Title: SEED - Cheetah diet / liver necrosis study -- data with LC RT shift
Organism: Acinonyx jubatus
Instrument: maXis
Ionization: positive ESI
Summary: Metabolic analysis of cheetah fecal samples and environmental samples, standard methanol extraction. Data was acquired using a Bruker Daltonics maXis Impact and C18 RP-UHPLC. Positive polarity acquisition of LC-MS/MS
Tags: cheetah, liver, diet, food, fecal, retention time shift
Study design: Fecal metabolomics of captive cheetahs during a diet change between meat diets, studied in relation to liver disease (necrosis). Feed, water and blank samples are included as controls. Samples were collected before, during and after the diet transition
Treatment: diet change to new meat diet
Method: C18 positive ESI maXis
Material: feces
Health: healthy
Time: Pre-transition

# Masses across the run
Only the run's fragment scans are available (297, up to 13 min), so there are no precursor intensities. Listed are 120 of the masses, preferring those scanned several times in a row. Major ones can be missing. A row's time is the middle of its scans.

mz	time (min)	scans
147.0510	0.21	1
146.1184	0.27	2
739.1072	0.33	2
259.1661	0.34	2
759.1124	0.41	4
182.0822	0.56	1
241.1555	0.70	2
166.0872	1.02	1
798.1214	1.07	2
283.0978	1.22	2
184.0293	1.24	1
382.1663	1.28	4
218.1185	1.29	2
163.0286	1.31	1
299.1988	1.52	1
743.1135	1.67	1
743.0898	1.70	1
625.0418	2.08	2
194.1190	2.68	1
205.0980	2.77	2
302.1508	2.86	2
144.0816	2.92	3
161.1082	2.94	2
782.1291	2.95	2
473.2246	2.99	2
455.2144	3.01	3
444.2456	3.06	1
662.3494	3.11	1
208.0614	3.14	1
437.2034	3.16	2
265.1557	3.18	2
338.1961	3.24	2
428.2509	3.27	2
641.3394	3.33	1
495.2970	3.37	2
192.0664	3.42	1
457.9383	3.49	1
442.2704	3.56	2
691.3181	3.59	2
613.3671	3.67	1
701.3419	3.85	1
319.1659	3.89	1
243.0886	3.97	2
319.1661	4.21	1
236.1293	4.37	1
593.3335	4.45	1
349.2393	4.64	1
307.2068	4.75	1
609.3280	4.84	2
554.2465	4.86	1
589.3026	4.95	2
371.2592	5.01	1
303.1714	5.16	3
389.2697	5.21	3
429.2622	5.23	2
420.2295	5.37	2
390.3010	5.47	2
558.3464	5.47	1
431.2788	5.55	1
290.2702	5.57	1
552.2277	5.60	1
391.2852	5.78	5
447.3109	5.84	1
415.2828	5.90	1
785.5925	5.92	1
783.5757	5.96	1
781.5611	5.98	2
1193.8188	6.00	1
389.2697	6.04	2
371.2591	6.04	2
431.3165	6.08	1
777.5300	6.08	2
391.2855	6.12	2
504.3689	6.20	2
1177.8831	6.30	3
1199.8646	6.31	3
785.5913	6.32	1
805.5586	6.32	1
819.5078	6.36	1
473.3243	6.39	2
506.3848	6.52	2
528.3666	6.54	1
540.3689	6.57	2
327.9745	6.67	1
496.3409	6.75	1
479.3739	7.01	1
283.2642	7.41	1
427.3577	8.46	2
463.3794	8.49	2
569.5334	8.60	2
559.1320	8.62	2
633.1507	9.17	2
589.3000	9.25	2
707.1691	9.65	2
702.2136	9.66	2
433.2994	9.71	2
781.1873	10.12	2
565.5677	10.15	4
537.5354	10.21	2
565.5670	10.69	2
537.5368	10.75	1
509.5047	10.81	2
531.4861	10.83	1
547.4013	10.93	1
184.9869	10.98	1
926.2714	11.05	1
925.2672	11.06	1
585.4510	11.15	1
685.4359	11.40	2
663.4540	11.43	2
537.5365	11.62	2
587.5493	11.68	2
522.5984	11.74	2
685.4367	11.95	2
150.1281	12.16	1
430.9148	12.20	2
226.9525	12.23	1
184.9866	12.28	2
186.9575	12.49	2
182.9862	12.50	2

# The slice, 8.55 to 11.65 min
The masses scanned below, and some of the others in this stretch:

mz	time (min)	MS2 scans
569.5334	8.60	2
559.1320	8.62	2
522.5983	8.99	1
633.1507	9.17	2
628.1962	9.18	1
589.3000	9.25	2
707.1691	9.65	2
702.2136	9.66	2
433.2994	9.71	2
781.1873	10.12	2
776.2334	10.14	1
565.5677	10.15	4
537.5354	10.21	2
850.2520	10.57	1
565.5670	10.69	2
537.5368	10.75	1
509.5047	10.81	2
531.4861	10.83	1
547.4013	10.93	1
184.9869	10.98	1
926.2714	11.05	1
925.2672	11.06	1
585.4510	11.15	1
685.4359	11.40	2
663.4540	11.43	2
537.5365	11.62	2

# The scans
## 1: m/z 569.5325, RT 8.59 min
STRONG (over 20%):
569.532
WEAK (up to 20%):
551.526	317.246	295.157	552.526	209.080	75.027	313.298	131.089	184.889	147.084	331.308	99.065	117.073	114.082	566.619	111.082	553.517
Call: Tentative composition C39H69O2+. This scan alone may not settle the call.

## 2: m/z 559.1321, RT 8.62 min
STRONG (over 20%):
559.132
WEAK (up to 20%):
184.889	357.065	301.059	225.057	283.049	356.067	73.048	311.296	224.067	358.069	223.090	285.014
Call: Likely formula C25H26N4O7S2 ([M+H]+, ion C25H27N4O7S2+). This scan alone may not settle the call. (p = 0.71).
Assigned peaks: m/z 223.090 C11H15N2OS+; m/z 224.067 C9H10N3O4+; m/z 559.132 C25H27N4O7S2+ (precursor)
Possible structures for C25H26N4O7S2 [M+H]+ (probability): 0.26 COc1cccc(C=NNC(=O)C2CN(S(=O)(=O)c3ccccc3)CCN2S(=O)(=O)c2ccccc2)c1O; 0.07 COc1cc(C=NNC(=O)C2CN(S(=O)(=O)c3ccccc3)CCN2S(=O)(=O)c2ccccc2)ccc1O; 0.67 none of these

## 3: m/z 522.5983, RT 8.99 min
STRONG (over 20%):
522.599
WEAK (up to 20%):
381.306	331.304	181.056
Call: Tentative composition C36H76N+.

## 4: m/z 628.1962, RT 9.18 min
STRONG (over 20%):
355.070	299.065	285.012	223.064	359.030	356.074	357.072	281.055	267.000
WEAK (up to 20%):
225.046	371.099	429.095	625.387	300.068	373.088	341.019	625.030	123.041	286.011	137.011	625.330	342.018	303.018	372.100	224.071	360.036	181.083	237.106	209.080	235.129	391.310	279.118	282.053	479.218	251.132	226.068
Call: Likely siloxane background ion. (p = 0.95)

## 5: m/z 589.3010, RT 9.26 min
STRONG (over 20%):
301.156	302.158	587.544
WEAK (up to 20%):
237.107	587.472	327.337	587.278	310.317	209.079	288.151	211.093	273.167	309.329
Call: Likely formula C33H40N4O6 ([M+H]+, ion C33H41N4O6+). (p = 0.79). Likely class: Tetrapyrroles and derivatives.
Assigned peaks: m/z 209.079 C6H13N2O6+; m/z 211.093 C6H15N2O6+; m/z 273.167 C21H21+; m/z 288.151 C19H18N3+; m/z 301.156 C17H21N2O3+

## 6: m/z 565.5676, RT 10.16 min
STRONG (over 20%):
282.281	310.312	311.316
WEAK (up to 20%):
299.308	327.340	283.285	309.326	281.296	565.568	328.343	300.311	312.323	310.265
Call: Likely N-[2-(hexadecanoylamino)ethyl]octadecanamide, CCCCCCCCCCCCCCCCCC(=O)NCCNC(=O)CCCCCCCCCCCCCCC or a close isomer (C36H72N2O2, [M+H]+). (p = 0.73).
Assigned peaks: m/z 281.296 C18H37N2+; m/z 282.281 C18H36NO+; m/z 299.308 C18H39N2O+; m/z 309.326 C20H41N2+; m/z 310.312 C20H40NO+; m/z 327.340 C20H43N2O+; m/z 565.568 C36H73N2O2+ (precursor)

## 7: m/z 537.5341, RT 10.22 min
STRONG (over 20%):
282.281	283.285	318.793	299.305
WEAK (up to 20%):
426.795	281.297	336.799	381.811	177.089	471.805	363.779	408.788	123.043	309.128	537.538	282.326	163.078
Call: [M+H]+ of C34H68N2O2; a weak lead is N-[2-(hexadecanoylamino)ethyl]hexadecanamide, CCCCCCCCCCCCCCCC(=O)NCCNC(=O)CCCCCCCCCCCCCCC or something close to it. (p = 0.63). Likely class: Fatty Acyls.
Assigned peaks: m/z 281.297 C18H37N2+; m/z 282.281 C18H36NO+; m/z 299.305 C18H39N2O+; m/z 537.538 C34H69N2O2+ (precursor)

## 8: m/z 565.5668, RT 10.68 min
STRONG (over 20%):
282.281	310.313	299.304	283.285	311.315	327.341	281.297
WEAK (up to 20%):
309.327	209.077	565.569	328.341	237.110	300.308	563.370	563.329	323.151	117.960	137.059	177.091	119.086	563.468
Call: Likely N-[2-(hexadecanoylamino)ethyl]octadecanamide, CCCCCCCCCCCCCCCCCC(=O)NCCNC(=O)CCCCCCCCCCCCCCC or a close isomer (C36H72N2O2, [M+H]+). (p = 0.72).
Assigned peaks: m/z 119.086 C9H11+; m/z 137.059 C8H9O2+; m/z 281.297 C18H37N2+; m/z 282.281 C18H36NO+; m/z 299.304 C18H39N2O+; m/z 309.327 C20H41N2+; m/z 310.313 C20H40NO+; m/z 327.341 C20H43N2O+; m/z 565.569 C36H73N2O2+ (precursor)

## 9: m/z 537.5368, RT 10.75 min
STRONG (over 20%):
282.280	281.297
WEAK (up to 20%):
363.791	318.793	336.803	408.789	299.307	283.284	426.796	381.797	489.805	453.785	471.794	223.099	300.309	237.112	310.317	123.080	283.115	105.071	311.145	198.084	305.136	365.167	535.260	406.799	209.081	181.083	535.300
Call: Tentative composition C34H69N2O2+. (p = 0.54).
Assigned peaks: m/z 105.071 C8H9+; m/z 123.080 C8H11O+; m/z 281.297 C18H37N2+; m/z 282.280 C18H36NO+; m/z 299.307 C18H39N2O+
Possible structures for C34H68N2O2 [M+H]+ (probability): 0.34 N-[2-(hexadecanoylamino)ethyl]hexadecanamide, CCCCCCCCCCCCCCCC(=O)NCCNC(=O)CCCCCCCCCCCCCCC; 0.66 none of these

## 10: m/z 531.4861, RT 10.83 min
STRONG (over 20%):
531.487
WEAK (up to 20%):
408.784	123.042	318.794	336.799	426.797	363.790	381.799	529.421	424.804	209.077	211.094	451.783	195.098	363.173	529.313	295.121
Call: Ion formula C32H64N2NaO2+; adduct and structure open. This ion alone may not settle the call.

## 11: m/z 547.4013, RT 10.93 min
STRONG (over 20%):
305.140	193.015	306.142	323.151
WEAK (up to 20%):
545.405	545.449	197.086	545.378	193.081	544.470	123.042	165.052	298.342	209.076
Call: Likely formula C33H54O6 ([M+H]+, ion C33H55O6+). (p = 0.97). Likely class: Benzene and substituted derivatives.
Assigned peaks: m/z 193.015 C9H5O5+; m/z 305.140 C17H21O5+; m/z 323.151 C17H23O6+
Possible structures for C33H54O6 [M+H]+ (probability): 0.27 Tris(2-ethylhexyl)trimellitate, CCCCC(CC)COC(=O)c1ccc(C(=O)OCC(CC)CCCC)c(C(=O)OCC(CC)CCCC)c1; 0.19 trioctyl benzene-1,2,4-tricarboxylate, CCCCCCCCOC(=O)c1ccc(C(=O)OCCCCCCCC)c(C(=O)OCCCCCCCC)c1; 0.05 tris(6-methylheptyl) benzene-1,2,4-tricarboxylate, CC(C)CCCCCOC(=O)c1ccc(C(=O)OCCCCCC(C)C)c(C(=O)OCCCCCC(C)C)c1; 0.04 trioctan-2-yl benzene-1,2,4-tricarboxylate, CCCCCCC(C)OC(=O)c1ccc(C(=O)OC(C)CCCCCC)c(C(=O)OC(C)CCCCCC)c1; 0.45 none of these

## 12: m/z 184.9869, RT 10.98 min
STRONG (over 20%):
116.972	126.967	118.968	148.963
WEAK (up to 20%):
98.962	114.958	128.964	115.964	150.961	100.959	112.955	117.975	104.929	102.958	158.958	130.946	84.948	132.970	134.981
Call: Likely inorganic or metal-containing ion. (p = 0.80)

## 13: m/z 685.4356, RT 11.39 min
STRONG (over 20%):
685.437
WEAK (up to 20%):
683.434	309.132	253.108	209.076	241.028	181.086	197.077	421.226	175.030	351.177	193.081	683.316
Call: Tentative composition C42H63NaO4P+. This scan alone may not settle the call.

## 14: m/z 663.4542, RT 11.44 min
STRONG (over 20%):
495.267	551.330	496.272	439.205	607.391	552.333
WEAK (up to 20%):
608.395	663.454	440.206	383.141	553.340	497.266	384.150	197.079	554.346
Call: Tris(2,4-di-tert-butylphenyl)phosphate, C42H63O4P, [M+H]+, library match (level 2). SMILES CC(C)(C)c1ccc(OP(=O)(Oc2ccc(C(C)(C)C)cc2C(C)(C)C)Oc2ccc(C(C)(C)C)cc2C(C)(C)C)c(C(C)(C)C)c1.
Assigned peaks: m/z 383.141 C22H24O4P+; m/z 439.205 C26H32O4P+; m/z 495.267 C30H40O4P+; m/z 551.330 C34H48O4P+; m/z 607.391 C38H56O4P+ (C4H8 lost); m/z 663.454 C42H64O4P+ (precursor)

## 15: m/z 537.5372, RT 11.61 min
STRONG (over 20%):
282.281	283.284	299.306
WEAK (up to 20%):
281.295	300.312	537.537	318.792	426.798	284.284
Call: Likely formula C34H68N2O2 ([M+H]+, ion C34H69N2O2+). This scan alone may not settle the call. (p = 0.72).
Assigned peaks: m/z 281.295 C18H37N2+; m/z 282.281 C18H36NO+; m/z 299.306 C18H39N2O+; m/z 537.537 C34H69N2O2+ (precursor)
Possible structures for C34H68N2O2 [M+H]+ (probability): 0.32 N-[2-(hexadecanoylamino)ethyl]hexadecanamide, CCCCCCCCCCCCCCCC(=O)NCCNC(=O)CCCCCCCCCCCCCCC; 0.05 2-hexyl-N-[2-(2-hexyldecanoylamino)ethyl]decanamide, CCCCCCCCC(CCCCCC)C(=O)NCCNC(=O)C(CCCCCC)CCCCCCCC; 0.63 none of these

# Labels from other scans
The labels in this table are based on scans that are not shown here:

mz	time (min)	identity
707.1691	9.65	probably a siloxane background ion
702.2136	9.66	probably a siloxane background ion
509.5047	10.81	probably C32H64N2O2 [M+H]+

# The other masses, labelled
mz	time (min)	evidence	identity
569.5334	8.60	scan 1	tentatively C39H69O2+
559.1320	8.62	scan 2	probably C25H26N4O7S2 [M+H]+
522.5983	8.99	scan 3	tentatively C36H76N+
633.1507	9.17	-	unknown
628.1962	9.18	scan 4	probably a siloxane background ion
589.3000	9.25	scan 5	probably C33H40N4O6 [M+H]+
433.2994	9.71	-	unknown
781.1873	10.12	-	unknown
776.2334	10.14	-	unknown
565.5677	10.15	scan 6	likely N-[2-(hexadecanoylamino)ethyl]octadecanamide or an isomer, C36H72N2O2 [M+H]+, usually a lab contaminant
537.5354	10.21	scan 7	tentatively N-[2-(hexadecanoylamino)ethyl]hexadecanamide or an isomer, C34H68N2O2 [M+H]+, usually a lab contaminant
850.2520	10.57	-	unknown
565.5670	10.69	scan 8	likely N-[2-(hexadecanoylamino)ethyl]octadecanamide or an isomer, C36H72N2O2 [M+H]+, usually a lab contaminant
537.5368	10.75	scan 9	tentatively C34H69N2O2+
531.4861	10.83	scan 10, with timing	probably [M+Na]+ of the molecule that gives 509.5047 (C32H64N2O2)
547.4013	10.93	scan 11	probably C33H54O6 [M+H]+
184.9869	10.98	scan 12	probably an inorganic or metal-containing ion
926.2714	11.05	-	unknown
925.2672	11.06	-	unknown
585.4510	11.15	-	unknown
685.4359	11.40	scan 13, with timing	probably [M+Na]+ of the molecule that gives 663.4540 (putatively Tris(2,4-di-tert-butylphenyl)phosphate), usually a lab contaminant
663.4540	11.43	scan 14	putatively Tris(2,4-di-tert-butylphenyl)phosphate, C42H63O4P [M+H]+, usually a lab contaminant
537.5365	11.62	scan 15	probably C34H68N2O2 [M+H]+

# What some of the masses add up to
- At 10.81 min, 2 masses probably come from one molecule, C32H64N2O2: 509.5047 [M+H]+ and 531.4861 [M+Na]+.
- At 11.43 min, 2 masses probably come from one molecule, putatively Tris(2,4-di-tert-butylphenyl)phosphate (C42H63O4P), usually a lab contaminant: 663.4540 [M+H]+ and 685.4359 [M+Na]+.